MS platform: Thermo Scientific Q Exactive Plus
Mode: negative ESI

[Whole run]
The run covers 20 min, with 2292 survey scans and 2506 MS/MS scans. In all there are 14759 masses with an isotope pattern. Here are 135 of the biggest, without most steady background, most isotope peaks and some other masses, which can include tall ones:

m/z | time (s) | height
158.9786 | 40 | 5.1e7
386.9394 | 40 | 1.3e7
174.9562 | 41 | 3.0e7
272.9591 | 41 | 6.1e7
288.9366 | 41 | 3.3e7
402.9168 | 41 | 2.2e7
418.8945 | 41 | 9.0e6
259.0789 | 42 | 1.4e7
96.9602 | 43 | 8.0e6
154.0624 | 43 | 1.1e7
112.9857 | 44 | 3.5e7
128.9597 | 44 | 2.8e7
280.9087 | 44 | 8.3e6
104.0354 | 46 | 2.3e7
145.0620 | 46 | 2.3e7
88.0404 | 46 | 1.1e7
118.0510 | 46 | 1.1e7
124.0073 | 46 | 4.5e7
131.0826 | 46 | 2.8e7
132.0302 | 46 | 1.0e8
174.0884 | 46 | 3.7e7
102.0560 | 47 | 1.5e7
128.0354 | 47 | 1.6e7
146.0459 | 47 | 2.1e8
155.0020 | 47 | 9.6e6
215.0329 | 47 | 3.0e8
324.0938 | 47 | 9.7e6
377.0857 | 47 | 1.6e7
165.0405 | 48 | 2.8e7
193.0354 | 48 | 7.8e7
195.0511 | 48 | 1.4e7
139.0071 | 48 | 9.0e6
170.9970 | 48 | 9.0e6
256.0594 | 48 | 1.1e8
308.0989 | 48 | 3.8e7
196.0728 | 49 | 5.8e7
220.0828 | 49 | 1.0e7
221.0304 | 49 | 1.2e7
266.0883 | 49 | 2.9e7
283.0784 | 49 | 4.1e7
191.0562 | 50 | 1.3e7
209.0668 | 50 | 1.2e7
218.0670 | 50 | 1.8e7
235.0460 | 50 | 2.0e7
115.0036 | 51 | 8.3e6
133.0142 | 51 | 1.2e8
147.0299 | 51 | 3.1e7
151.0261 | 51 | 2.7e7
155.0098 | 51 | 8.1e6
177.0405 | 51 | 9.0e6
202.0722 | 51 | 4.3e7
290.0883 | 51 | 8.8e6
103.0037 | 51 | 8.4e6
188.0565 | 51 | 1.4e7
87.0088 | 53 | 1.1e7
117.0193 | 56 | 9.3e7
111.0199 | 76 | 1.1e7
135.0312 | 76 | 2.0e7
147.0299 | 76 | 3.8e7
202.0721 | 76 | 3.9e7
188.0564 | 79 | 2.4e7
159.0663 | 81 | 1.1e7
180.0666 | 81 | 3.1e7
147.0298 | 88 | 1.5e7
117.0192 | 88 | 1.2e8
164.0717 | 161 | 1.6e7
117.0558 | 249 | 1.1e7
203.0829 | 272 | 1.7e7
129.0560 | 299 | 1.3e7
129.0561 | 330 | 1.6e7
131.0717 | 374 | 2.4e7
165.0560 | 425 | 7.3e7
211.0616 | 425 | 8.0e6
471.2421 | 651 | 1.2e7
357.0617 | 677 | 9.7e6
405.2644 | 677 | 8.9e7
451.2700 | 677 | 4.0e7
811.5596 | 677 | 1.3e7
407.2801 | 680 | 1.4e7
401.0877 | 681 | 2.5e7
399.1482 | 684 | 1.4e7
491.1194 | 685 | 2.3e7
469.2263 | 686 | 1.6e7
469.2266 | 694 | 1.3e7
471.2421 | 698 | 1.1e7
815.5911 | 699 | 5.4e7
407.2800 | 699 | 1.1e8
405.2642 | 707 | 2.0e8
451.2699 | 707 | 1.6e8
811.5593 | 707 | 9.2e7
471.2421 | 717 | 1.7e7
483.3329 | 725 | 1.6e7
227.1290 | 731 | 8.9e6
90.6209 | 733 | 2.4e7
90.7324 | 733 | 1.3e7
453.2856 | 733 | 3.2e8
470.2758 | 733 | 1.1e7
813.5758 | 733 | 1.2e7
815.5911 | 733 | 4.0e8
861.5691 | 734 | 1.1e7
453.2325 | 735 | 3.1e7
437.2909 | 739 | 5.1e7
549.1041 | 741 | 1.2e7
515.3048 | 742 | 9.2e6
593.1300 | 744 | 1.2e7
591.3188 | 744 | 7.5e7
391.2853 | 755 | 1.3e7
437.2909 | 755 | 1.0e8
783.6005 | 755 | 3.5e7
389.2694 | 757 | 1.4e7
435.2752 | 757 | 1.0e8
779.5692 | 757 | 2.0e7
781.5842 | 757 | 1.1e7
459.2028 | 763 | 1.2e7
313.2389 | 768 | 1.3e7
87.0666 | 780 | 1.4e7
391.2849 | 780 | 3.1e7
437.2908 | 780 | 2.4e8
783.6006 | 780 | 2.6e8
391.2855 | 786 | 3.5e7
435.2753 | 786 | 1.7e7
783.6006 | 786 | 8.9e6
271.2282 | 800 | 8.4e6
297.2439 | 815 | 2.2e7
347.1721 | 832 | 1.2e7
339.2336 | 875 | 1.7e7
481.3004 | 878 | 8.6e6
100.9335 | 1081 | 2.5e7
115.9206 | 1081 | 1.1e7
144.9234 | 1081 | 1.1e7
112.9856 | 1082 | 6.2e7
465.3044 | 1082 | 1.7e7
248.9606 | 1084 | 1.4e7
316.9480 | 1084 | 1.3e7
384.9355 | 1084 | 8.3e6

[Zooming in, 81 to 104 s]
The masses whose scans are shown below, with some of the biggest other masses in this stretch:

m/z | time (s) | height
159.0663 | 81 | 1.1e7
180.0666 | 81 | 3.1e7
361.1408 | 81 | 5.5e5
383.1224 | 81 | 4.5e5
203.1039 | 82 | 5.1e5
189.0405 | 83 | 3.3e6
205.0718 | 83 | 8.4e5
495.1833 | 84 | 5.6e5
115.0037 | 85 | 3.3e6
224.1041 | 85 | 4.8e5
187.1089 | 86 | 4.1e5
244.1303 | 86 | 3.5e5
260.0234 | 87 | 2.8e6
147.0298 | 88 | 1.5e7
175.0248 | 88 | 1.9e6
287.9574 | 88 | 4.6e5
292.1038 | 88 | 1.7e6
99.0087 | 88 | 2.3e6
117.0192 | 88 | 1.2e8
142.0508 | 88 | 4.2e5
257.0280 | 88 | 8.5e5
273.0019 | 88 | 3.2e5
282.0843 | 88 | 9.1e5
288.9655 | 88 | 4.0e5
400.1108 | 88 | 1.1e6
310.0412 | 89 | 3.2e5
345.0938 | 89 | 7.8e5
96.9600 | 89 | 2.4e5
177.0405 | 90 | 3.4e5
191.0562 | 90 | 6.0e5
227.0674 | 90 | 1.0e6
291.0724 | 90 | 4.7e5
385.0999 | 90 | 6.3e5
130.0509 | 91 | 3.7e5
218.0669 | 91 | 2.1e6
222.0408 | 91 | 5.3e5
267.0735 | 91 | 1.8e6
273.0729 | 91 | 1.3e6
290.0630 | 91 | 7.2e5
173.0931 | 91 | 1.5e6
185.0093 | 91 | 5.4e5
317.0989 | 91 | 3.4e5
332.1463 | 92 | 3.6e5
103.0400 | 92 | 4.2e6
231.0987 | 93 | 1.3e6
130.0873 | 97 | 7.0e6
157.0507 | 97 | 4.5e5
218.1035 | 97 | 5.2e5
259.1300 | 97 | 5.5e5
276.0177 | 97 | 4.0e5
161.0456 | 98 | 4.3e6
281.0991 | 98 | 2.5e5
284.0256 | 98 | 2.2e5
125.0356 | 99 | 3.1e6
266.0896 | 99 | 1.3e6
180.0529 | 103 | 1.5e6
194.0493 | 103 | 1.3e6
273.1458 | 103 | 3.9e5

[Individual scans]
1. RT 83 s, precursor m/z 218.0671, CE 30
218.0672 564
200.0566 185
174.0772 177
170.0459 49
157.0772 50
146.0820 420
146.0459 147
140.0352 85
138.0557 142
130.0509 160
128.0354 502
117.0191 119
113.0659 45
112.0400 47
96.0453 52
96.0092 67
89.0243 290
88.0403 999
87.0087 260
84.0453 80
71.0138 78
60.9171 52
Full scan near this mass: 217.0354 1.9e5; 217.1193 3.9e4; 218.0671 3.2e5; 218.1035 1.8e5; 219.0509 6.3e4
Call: Ion formula C8H12NO6-; adduct and structure open. (p = 1.00). Class: Carboxylic acids and derivatives.
Annotated peaks:
m/z 218.0672 C8H12NO6- (precursor)
m/z 200.0566 C8H10NO5-
m/z 174.0772 C7H12NO4-
m/z 170.0459 C7H8NO4-
m/z 146.0820 C6H12NO3-
m/z 146.0459 C5H8NO4-
m/z 140.0352 C6H6NO3-
m/z 138.0557 C7H8NO2-
m/z 130.0509 C5H8NO3-
m/z 128.0354 C5H6NO3-
m/z 117.0191 C4H5O4-
m/z 112.0400 C5H6NO2-
m/z 96.0453 C5H6NO-
m/z 96.0092 C4H2NO2-
m/z 89.0243 C3H5O3-
m/z 88.0403 C3H6NO2-
m/z 87.0087 C3H3O3-
m/z 84.0453 C4H6NO-
m/z 71.0138 C3H3O2-

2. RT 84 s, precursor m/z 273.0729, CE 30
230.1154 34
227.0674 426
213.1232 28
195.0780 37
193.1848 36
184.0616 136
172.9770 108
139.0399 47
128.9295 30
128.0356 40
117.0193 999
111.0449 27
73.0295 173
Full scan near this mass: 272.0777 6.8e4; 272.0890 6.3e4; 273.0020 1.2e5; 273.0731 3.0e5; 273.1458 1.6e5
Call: Ion formula C10H13N2O7-; adduct and structure open. (p = 0.98).
Annotated peaks:
m/z 227.0674 C9H11N2O5-
m/z 184.0616 C8H10NO4-
m/z 139.0399 C7H7O3-
m/z 117.0193 C4H5O4-
m/z 73.0295 C3H5O2-

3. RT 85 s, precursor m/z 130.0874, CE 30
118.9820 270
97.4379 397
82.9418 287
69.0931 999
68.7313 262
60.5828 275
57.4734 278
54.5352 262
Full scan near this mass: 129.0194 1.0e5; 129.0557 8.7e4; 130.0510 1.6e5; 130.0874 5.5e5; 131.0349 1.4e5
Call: Ion formula C6H12NO2-; adduct and structure open. May be an in-source fragment. Much of the strong signal is not assigned to this ion.

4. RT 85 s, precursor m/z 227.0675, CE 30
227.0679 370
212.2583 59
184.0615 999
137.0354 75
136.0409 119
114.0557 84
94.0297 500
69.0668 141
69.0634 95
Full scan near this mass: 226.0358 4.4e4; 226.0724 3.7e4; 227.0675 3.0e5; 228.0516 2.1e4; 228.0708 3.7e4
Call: Elutes with scan 2, and the two masses fit one molecule, C9H12N2O5, as [M+HCOO]- there and [M-H]- here. That would make the ion C9H11N2O5-.
Annotated peaks:
m/z 227.0679 C9H11N2O5- (precursor)
m/z 184.0615 C8H10NO4-
m/z 137.0354 C6H5N2O2-
m/z 136.0409 C7H6NO2-
m/z 114.0557 C5H8NO2-
m/z 94.0297 C5H4NO-

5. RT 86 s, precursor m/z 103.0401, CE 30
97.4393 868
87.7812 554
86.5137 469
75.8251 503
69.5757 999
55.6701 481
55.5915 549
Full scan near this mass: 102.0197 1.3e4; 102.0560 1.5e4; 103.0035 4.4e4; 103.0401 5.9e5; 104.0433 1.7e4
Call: Tentative composition C4H7O3-. A better scan would help confirm this. Much of the strong signal is not assigned to this ion.

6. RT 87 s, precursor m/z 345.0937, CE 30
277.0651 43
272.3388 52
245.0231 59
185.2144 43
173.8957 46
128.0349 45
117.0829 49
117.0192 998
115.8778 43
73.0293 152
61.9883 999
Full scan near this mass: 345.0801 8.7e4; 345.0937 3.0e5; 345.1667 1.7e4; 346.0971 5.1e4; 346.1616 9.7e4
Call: Tentative composition C11H16F3N2O7-. (p = 0.89). Class: Carboxylic acids and derivatives. Another ion of the same compound would help confirm this.
Annotated peaks:
m/z 245.0231 C5H7F2N2O7-
m/z 128.0349 C5H6NO3-
m/z 117.0829 C5H10FN2-
m/z 117.0192 C4H5O4-
m/z 73.0293 C3H5O2-

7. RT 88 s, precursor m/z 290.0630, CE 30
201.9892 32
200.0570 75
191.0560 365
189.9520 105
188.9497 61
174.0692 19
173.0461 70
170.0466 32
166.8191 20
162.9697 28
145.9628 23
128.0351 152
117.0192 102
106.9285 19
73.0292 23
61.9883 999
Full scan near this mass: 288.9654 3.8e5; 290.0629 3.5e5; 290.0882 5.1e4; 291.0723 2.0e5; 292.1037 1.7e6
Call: Appears at about the same time as scan 2, and together they fit one molecule, C9H12N2O5, as [M+HCOO]- there and [M+NO3]- here. The ion is then C9H12N3O8-.
Annotated peaks:
m/z 200.0570 C8H10NO5-
m/z 191.0560 C7H11O6-
m/z 173.0461 C7H9O5-
m/z 128.0351 C5H6NO3-
m/z 117.0192 C4H5O4-

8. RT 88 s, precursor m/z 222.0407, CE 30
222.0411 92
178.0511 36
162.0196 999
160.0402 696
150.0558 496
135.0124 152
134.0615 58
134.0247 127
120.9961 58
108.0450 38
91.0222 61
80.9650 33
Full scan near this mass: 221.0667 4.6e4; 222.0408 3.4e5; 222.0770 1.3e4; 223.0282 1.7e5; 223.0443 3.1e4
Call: Ion formula C10H8NO5-; adduct and structure open. (p = 1.00).
Annotated peaks:
m/z 222.0411 C10H8NO5- (precursor)
m/z 160.0402 C9H6NO2-
m/z 150.0558 C8H8NO2-
m/z 134.0615 C8H8NO-
m/z 134.0247 C7H4NO2-

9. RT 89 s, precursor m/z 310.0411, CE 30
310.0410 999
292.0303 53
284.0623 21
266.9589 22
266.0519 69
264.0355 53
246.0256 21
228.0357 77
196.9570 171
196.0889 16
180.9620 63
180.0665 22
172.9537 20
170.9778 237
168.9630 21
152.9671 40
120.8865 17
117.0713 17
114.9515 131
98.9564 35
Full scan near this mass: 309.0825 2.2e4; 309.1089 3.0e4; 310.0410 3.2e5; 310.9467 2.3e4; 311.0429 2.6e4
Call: Likely inorganic or metal-containing ion. (p = 0.80)

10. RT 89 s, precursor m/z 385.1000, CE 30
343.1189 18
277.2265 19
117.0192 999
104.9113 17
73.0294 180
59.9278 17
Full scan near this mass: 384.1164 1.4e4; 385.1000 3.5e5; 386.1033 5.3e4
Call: Tentative composition C13H21O13-. (p = 0.51).
Candidates for C12H20O11 [M+HCOO]-, with the chance of each:
3-ketosucrose, O=C1C(O)C(CO)OC(OC2(CO)OC(CO)C(O)C2O)C1O: 29%
O=CC(O)C(O)C(OC1OC(CO)C(O)C(=O)C1O)C(O)CO: 3%
not listed: 68%
Annotated peaks:
m/z 117.0192 C4H5O4-
m/z 73.0294 C3H5O2-

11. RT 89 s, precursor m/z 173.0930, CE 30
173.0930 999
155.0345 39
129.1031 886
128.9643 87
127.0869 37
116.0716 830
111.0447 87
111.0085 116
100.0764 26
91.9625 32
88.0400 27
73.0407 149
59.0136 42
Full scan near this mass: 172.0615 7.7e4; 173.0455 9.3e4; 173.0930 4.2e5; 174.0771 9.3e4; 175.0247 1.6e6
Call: Gly-Val, C7H14N2O3, [M-H]-, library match (level 2). SMILES OC(=O)C(NC(=O)CN)C(C)C. Compound class: Carboxylic acids and derivatives.
Annotated peaks:
m/z 173.0930 C7H13N2O3- (precursor)
m/z 129.1031 C6H13N2O-
m/z 127.0869 C6H11N2O-
m/z 116.0716 C5H10NO2- from *NC(C(=O)O)C(C)C
m/z 100.0764 C5H10NO-
m/z 73.0407 C2H5N2O-

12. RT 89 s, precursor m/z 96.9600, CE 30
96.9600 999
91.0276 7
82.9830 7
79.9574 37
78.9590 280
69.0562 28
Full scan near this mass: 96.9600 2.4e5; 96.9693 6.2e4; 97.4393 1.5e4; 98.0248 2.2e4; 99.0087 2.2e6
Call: Likely inorganic or metal-containing ion. (p = 0.65)

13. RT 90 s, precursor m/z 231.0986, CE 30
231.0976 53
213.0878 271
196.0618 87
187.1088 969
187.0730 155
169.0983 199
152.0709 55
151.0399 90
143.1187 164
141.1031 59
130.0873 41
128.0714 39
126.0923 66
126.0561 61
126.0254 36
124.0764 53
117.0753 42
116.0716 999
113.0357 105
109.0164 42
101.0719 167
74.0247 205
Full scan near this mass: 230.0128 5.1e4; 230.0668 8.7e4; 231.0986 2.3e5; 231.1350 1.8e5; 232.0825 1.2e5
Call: [M-H]- of C9H16N2O5; probably Aspartyl-Valine, CC(C)C(NC(=O)C(N)CC(=O)O)C(=O)O or a near isomer. (p = 0.70) Class: Carboxylic acids and derivatives. The spectrum may be mixed.
Annotated peaks:
m/z 231.0976 C9H15N2O5- (precursor)
m/z 213.0878 C9H13N2O4-
m/z 196.0618 C9H10NO4-
m/z 187.1088 C8H15N2O3-
m/z 187.0730 C7H11N2O4-
m/z 169.0983 C8H13N2O2-
m/z 152.0709 C8H10NO2-
m/z 151.0399 C8H7O3-
m/z 143.1187 C7H15N2O-
m/z 141.1031 C7H13N2O-
m/z 130.0873 C6H12NO2-
m/z 126.0923 C7H12NO-
m/z 126.0561 C6H8NO2-
m/z 124.0764 C7H10NO-
m/z 116.0716 C5H10NO2-
m/z 113.0357 C4H5N2O2-
m/z 101.0719 C4H9N2O-
m/z 74.0247 C2H4NO2-

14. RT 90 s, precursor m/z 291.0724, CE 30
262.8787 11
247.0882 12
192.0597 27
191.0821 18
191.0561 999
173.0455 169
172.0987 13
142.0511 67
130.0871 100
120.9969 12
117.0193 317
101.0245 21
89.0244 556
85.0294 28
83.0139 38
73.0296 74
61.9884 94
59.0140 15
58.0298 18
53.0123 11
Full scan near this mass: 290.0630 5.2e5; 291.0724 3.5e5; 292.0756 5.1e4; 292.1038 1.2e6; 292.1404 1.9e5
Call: C11H15O9-; most likely C11H16O9 as [M-H]-. No structure assigned. (p = 0.76).
Candidates for C11H16O9 [M-H]-, with the chance of each:
O=C(O)CCC(=O)OC1CC(O)(C(=O)O)CC(O)C1O (in silico): 17%
CC(=O)C(OCC(O)COC(C(C)=O)C(=O)O)C(=O)O: 3%
not listed: 80%
Annotated peaks:
m/z 191.0561 C7H11O6-
m/z 173.0455 C7H9O5-
m/z 117.0193 C4H5O4-
m/z 89.0244 C3H5O3-
m/z 73.0296 C3H5O2-

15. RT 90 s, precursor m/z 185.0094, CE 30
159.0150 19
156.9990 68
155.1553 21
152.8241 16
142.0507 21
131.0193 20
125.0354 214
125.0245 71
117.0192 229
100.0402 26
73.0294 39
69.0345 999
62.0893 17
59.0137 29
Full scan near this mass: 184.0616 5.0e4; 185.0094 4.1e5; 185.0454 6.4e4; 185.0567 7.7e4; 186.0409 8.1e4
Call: C7H5O6-; most likely C7H6O6 as [M-H]-. No structure assigned. (p = 0.96).
Candidates for C7H6O6 [M-H]-, with the chance of each:
3-Fumarylpyruvic acid, O=C(O)C=CC(=O)CC(=O)C(=O)O: 22%
2-hydroxy-3-(3-oxoprop-1-enyl)but-2-enedioic acid, O=CC=CC(C(=O)O)=C(O)C(=O)O: 5%
3-Carboxy-cis,cis-muconic acid, O=C(O)C=CC(=CC(=O)O)C(=O)O: 4%
1,5-dioxonane-2,4,6,9-tetrone, O=C1CCC(=O)OC(=O)CC(=O)O1: 4%
not listed: 65%
Annotated peaks:
m/z 69.0345 C4H5O-

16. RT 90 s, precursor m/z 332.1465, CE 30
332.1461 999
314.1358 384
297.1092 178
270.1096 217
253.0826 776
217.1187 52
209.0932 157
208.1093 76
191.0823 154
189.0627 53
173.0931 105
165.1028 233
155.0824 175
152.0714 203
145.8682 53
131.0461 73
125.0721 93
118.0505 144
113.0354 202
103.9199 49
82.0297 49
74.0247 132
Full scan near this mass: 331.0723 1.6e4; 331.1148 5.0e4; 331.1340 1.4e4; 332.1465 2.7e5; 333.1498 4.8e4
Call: [M-H]- of C13H23N3O7; a weak lead is Asp-Val-Thr, CC(C)C(NC(=O)C(N)CC(=O)O)C(=O)NC(C(=O)O)C(C)O or something close to it. (p = 0.64).
Annotated peaks:
m/z 332.1461 C13H22N3O7- (precursor)
m/z 314.1358 C13H20N3O6-
m/z 297.1092 C13H17N2O6-
m/z 270.1096 C11H16N3O5-
m/z 253.0826 C11H13N2O5-
m/z 217.1187 C9H17N2O4-
m/z 209.0932 C10H13N2O3-
m/z 208.1093 C10H14N3O2-
m/z 191.0823 C10H11N2O2-
m/z 173.0931 C7H13N2O3-
m/z 165.1028 C9H13N2O-
m/z 155.0824 C7H11N2O2-
m/z 152.0714 C8H10NO2-
m/z 131.0461 C4H7N2O3-
m/z 125.0721 C6H9N2O-
m/z 118.0505 C4H8NO3-
m/z 113.0354 C4H5N2O2-
m/z 82.0297 C4H4NO-
m/z 74.0247 C2H4NO2-

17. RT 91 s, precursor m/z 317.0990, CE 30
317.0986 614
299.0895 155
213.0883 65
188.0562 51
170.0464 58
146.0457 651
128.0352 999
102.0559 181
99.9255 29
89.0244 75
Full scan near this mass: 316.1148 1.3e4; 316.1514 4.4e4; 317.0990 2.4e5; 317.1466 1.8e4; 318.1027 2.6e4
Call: C12H17N2O8-; most likely C12H18N2O8 as [M-H]-. No structure assigned. (p = 0.92). Class: Carboxylic acids and derivatives. A better scan would help confirm this.
Candidates for C12H18N2O8 [M-H]-, with the chance of each:
CC(=O)NC(CCC(=O)NC(CCC(=O)O)C(=O)O)C(=O)O (in silico): 12%
CC(=O)NC(CCC(=O)O)C(=O)NC(CCC(=O)O)C(=O)O: 8%
not listed: 80%
Annotated peaks:
m/z 317.0986 C12H17N2O8- (precursor)
m/z 299.0895 C12H15N2O7-
m/z 213.0883 C9H13N2O4-
m/z 188.0562 C7H10NO5-
m/z 170.0464 C7H8NO4-
m/z 146.0457 C5H8NO4-
m/z 128.0352 C5H6NO3-
m/z 102.0559 C4H8NO2-
m/z 89.0244 C3H5O3-

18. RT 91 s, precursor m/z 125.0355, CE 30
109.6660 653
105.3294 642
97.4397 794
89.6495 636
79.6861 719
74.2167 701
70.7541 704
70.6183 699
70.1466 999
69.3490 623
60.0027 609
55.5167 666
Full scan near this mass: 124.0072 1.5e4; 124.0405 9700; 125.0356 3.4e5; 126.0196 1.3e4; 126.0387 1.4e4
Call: Tentative composition C5H5N2O2-. A better scan would help confirm this. Much of the strong signal is not assigned to this ion.

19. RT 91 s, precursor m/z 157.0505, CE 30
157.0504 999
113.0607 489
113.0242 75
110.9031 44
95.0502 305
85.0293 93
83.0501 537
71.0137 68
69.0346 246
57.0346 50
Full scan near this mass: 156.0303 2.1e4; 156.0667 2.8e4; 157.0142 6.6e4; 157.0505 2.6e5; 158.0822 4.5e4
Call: Ion formula C7H9O4-; adduct and structure open. (p = 1.00).
Annotated peaks:
m/z 157.0504 C7H9O4- (precursor)
m/z 113.0607 C6H9O2-
m/z 113.0242 C5H5O3-
m/z 95.0502 C6H7O-
m/z 85.0293 C4H5O2-
m/z 83.0501 C5H7O-
m/z 71.0137 C3H3O2-
m/z 69.0346 C4H5O-
m/z 57.0346 C3H5O-

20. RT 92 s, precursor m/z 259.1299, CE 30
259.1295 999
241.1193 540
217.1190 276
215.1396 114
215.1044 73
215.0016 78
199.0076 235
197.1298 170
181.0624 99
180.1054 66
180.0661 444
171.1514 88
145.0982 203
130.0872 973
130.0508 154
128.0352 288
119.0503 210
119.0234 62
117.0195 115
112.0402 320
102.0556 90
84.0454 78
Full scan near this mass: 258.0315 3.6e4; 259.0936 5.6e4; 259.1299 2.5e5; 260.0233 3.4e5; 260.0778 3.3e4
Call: C11H19N2O5-; most likely C11H20N2O5 as [M-H]-. No structure assigned. (p = 0.91). Class: Carboxylic acids and derivatives. A better scan would help confirm this.
Candidates for C11H20N2O5 [M-H]-, with the chance of each:
Glu-Leu, CC(C)CC(NC(=O)C(N)CCC(=O)O)C(=O)O: 11%
gamma-Glutamylleucine, CC(C)CC(NC(=O)CCC(N)C(=O)O)C(=O)O: 8%
gamma-Glu-Ile, CCC(C)C(NC(=O)CCC(N)C(=O)O)C(=O)O: 8%
not listed: 73%
Annotated peaks:
m/z 259.1295 C11H19N2O5- (precursor)
m/z 241.1193 C11H17N2O4-
m/z 217.1190 C9H17N2O4-
m/z 215.1396 C10H19N2O3-
m/z 215.1044 C9H15N2O4-
m/z 197.1298 C10H17N2O2-
m/z 181.0624 C8H9N2O3-
m/z 180.0661 C9H10NO3-
m/z 145.0982 C6H13N2O2-
m/z 130.0872 C6H12NO2-
m/z 130.0508 C5H8NO3-
m/z 128.0352 C5H6NO3-
m/z 119.0503 C8H7O-
m/z 117.0195 C4H5O4-
m/z 112.0402 C5H6NO2-
m/z 102.0556 C4H8NO2-
m/z 84.0454 C4H6NO-

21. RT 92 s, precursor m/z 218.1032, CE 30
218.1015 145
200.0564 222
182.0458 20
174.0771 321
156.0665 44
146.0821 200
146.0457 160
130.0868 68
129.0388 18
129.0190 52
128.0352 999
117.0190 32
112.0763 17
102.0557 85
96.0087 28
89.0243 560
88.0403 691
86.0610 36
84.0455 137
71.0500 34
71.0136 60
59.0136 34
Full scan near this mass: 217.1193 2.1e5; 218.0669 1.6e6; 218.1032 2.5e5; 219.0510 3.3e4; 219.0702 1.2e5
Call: Tentatively pantothenic acid, CC(C)(CO)C(O)C(=O)NCCC(=O)O (C9H17NO5, [M-H]-). (p = 0.57) Class: Organooxygen compounds. The spectrum may be mixed.
Candidates for C9H17NO5 [M-H]-, with the chance of each:
pantothenic acid, CC(C)(CO)C(O)C(=O)NCCC(=O)O: 57%
not listed: 43%
Annotated peaks:
m/z 218.1015 C9H16NO5- (precursor)
m/z 174.0771 C7H12NO4-
m/z 156.0665 C7H10NO3-
m/z 146.0821 C6H12NO3-
m/z 146.0457 C5H8NO4-
m/z 130.0868 C6H12NO2-
m/z 129.0190 C5H5O4-
m/z 128.0352 C5H6NO3-
m/z 102.0557 C4H8NO2-
m/z 89.0243 C3H5O3-
m/z 88.0403 C3H6NO2-
m/z 84.0455 C4H6NO-
m/z 71.0136 C3H3O2-

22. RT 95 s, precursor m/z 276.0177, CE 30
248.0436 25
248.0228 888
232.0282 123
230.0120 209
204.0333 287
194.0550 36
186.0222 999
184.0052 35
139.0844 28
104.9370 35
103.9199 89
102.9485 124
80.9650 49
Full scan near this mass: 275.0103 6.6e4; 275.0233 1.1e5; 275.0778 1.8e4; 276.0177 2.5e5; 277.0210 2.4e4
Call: Tentative composition C9H10NO7S-. (p = 0.67).
Annotated peaks:
m/z 248.0228 C8H10NO6S-
m/z 232.0282 C8H10NO5S-
m/z 230.0120 C8H8NO5S-
m/z 204.0333 C7H10NO4S-
m/z 186.0222 C7H8NO3S-
m/z 80.9650 HO3S-

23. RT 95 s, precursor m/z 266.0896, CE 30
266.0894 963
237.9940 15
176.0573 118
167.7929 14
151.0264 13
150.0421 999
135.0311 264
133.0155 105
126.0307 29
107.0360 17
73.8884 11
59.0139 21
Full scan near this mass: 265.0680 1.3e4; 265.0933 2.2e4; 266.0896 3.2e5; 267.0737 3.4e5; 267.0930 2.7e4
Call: Neutral formula C10H13N5O4 ([M-H]-); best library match 2'-Deoxyguanosine, SMILES N=c1nc(O)c2ncn(C3CC(O)C(CO)O3)c2[nH]1.
Annotated peaks:
m/z 266.0894 C10H12N5O4- (precursor)
m/z 176.0573 C7H6N5O-
m/z 150.0421 C5H4N5O- from *n1cnc2c(O)nc(=N)[nH]c21
m/z 107.0360 C4H3N4-
m/z 59.0139 C2H3O2-

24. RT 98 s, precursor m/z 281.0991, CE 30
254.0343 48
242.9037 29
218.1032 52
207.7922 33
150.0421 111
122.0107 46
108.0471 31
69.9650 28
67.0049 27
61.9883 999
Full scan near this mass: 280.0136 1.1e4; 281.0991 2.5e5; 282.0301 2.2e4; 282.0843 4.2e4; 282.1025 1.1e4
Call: Elutes with scan 21, and the two masses fit one molecule, C9H17NO5, as [M-H]- there and [M+NO3]- here. Going by this scan only: Tentative formulas, best first: C9H17N2O8-, score 0.39.

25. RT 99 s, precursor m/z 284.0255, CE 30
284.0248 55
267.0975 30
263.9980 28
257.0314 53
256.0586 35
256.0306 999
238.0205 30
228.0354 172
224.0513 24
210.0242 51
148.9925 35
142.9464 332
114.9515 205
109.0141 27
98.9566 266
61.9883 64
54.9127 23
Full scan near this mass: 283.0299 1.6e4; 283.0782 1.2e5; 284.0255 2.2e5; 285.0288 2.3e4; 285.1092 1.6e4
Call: Neutral losses: CO to 256.0306. Tentative formulas, best first: C8H11FNO7S-, score 0.86; C13H12Cl2NO2-, score 0.13. Under C8H11FNO7S-: assigned ions: 256.0306 C7H11FNO6S-, 228.0354 C6H11FNO5S-, 210.0242 C6H9FNO4S-, 142.9464 CFO5S-, 98.9566 FO3S-.

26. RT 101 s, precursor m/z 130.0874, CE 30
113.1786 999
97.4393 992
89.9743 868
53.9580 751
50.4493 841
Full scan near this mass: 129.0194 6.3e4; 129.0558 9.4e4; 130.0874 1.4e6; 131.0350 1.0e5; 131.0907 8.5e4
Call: Ion formula C6H12NO2-; adduct and structure open. A better scan would help confirm this. Much of the strong signal is not assigned to this ion.

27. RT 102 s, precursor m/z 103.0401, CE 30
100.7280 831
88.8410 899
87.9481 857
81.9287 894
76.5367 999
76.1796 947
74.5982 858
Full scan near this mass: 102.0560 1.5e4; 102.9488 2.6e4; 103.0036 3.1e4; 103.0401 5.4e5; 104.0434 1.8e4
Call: Tentative composition C4H7O3-. A better scan would help confirm this. Much of the strong signal is not assigned to this ion.

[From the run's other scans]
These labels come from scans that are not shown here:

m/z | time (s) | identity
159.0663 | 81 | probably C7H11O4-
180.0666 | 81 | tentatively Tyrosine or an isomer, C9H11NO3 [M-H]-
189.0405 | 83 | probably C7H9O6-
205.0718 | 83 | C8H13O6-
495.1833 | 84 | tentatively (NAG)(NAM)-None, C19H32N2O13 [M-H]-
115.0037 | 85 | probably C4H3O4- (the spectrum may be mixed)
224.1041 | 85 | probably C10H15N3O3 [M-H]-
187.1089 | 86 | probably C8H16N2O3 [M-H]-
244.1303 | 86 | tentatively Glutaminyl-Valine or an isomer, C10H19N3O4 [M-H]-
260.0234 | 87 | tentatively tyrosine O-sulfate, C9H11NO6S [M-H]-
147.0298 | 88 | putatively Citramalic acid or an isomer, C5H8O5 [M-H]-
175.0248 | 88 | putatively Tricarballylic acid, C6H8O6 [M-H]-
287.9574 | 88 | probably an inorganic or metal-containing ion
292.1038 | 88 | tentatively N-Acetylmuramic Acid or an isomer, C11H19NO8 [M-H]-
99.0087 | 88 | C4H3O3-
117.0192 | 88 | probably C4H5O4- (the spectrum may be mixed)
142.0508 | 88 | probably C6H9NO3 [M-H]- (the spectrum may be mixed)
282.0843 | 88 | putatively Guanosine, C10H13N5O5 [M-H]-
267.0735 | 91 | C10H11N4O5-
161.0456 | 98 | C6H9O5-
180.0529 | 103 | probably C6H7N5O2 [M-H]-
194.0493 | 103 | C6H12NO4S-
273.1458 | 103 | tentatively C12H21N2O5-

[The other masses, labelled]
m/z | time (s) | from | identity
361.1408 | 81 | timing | probably [2M-H]- of the molecule that gives 180.0666 (tentatively Tyrosine or an isomer)
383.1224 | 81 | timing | probably [2M+Na-2H]- of the molecule that gives 180.0666 (tentatively Tyrosine or an isomer)
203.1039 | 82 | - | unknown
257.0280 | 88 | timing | probably [M-H+CH3COONa]- of the molecule that gives 175.0248 (putatively Tricarballylic acid)
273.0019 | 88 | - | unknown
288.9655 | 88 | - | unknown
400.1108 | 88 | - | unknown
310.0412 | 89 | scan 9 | probably an inorganic or metal-containing ion
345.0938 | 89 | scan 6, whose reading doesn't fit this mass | unknown
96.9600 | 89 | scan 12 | probably an inorganic or metal-containing ion
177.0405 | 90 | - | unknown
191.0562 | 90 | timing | probably an in-source fragment of the molecule that gives 291.0724 (C11H16O9)
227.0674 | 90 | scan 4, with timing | probably [M-H]- of the molecule that gives 273.0729 (C9H12N2O5)
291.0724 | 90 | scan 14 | probably C11H16O9 [M-H]-
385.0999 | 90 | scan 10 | tentatively C13H21O13-
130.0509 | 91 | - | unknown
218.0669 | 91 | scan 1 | C8H12NO6-
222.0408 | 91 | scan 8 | C10H8NO5-
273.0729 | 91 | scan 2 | C10H13N2O7-, which with 227.0674 and 290.0630 fits [M+HCOO]- of C9H12N2O5
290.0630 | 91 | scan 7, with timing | probably [M+NO3]- of the molecule that gives 273.0729 (C9H12N2O5)
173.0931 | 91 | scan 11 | putatively Gly-Val, C7H14N2O3 [M-H]-
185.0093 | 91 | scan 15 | probably C7H6O6 [M-H]-
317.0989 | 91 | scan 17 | probably C12H18N2O8 [M-H]-
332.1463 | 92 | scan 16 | tentatively Asp-Val-Thr or an isomer, C13H23N3O7 [M-H]-
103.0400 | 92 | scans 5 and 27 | tentatively C4H7O3- (the spectrum may be mixed)
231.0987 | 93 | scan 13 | likely Aspartyl-Valine or an isomer, C9H16N2O5 [M-H]- (the spectrum may be mixed)
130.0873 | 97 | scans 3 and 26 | probably C6H12NO2- (the spectrum may be mixed)
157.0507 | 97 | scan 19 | C7H9O4-
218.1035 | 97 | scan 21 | tentatively pantothenic acid, C9H17NO5 [M-H]- (the spectrum may be mixed)
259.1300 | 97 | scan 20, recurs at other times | probably C11H20N2O5 [M-H]- (perhaps background, or a peak's tail)
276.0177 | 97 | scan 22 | tentatively C9H10NO7S-
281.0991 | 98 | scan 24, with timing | probably [M+NO3]- of the molecule that gives 218.1035 (tentatively pantothenic acid)
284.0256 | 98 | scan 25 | unknown
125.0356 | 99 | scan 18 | tentatively C5H5N2O2- (the spectrum may be mixed)
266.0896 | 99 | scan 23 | putatively 2'-Deoxyguanosine, C10H13N5O4 [M-H]-

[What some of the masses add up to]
- At 81 s, 3 masses probably come from one molecule, tentatively Tyrosine or an isomer (C9H11NO3): 180.0666 [M-H]-, 361.1408 [2M-H]- and 383.1224 [2M+Na-2H]-.
- At 88 s, 2 masses probably come from one molecule, putatively Tricarballylic acid (C6H8O6): 175.0248 [M-H]- and 257.0280 [M-H+CH3COONa]-.
- At 90 s, 2 masses probably come from one molecule, C11H16O9: 291.0724 [M-H]- and 191.0562 fragment.
- At 91 s, 3 masses probably come from one molecule, C9H12N2O5: 273.0729 [M+HCOO]-, 227.0674 [M-H]- and 290.0630 [M+NO3]-.
- At 97 s, 2 masses probably come from one molecule, tentatively pantothenic acid (C9H17NO5): 218.1035 [M-H]- and 281.0991 [M+NO3]-.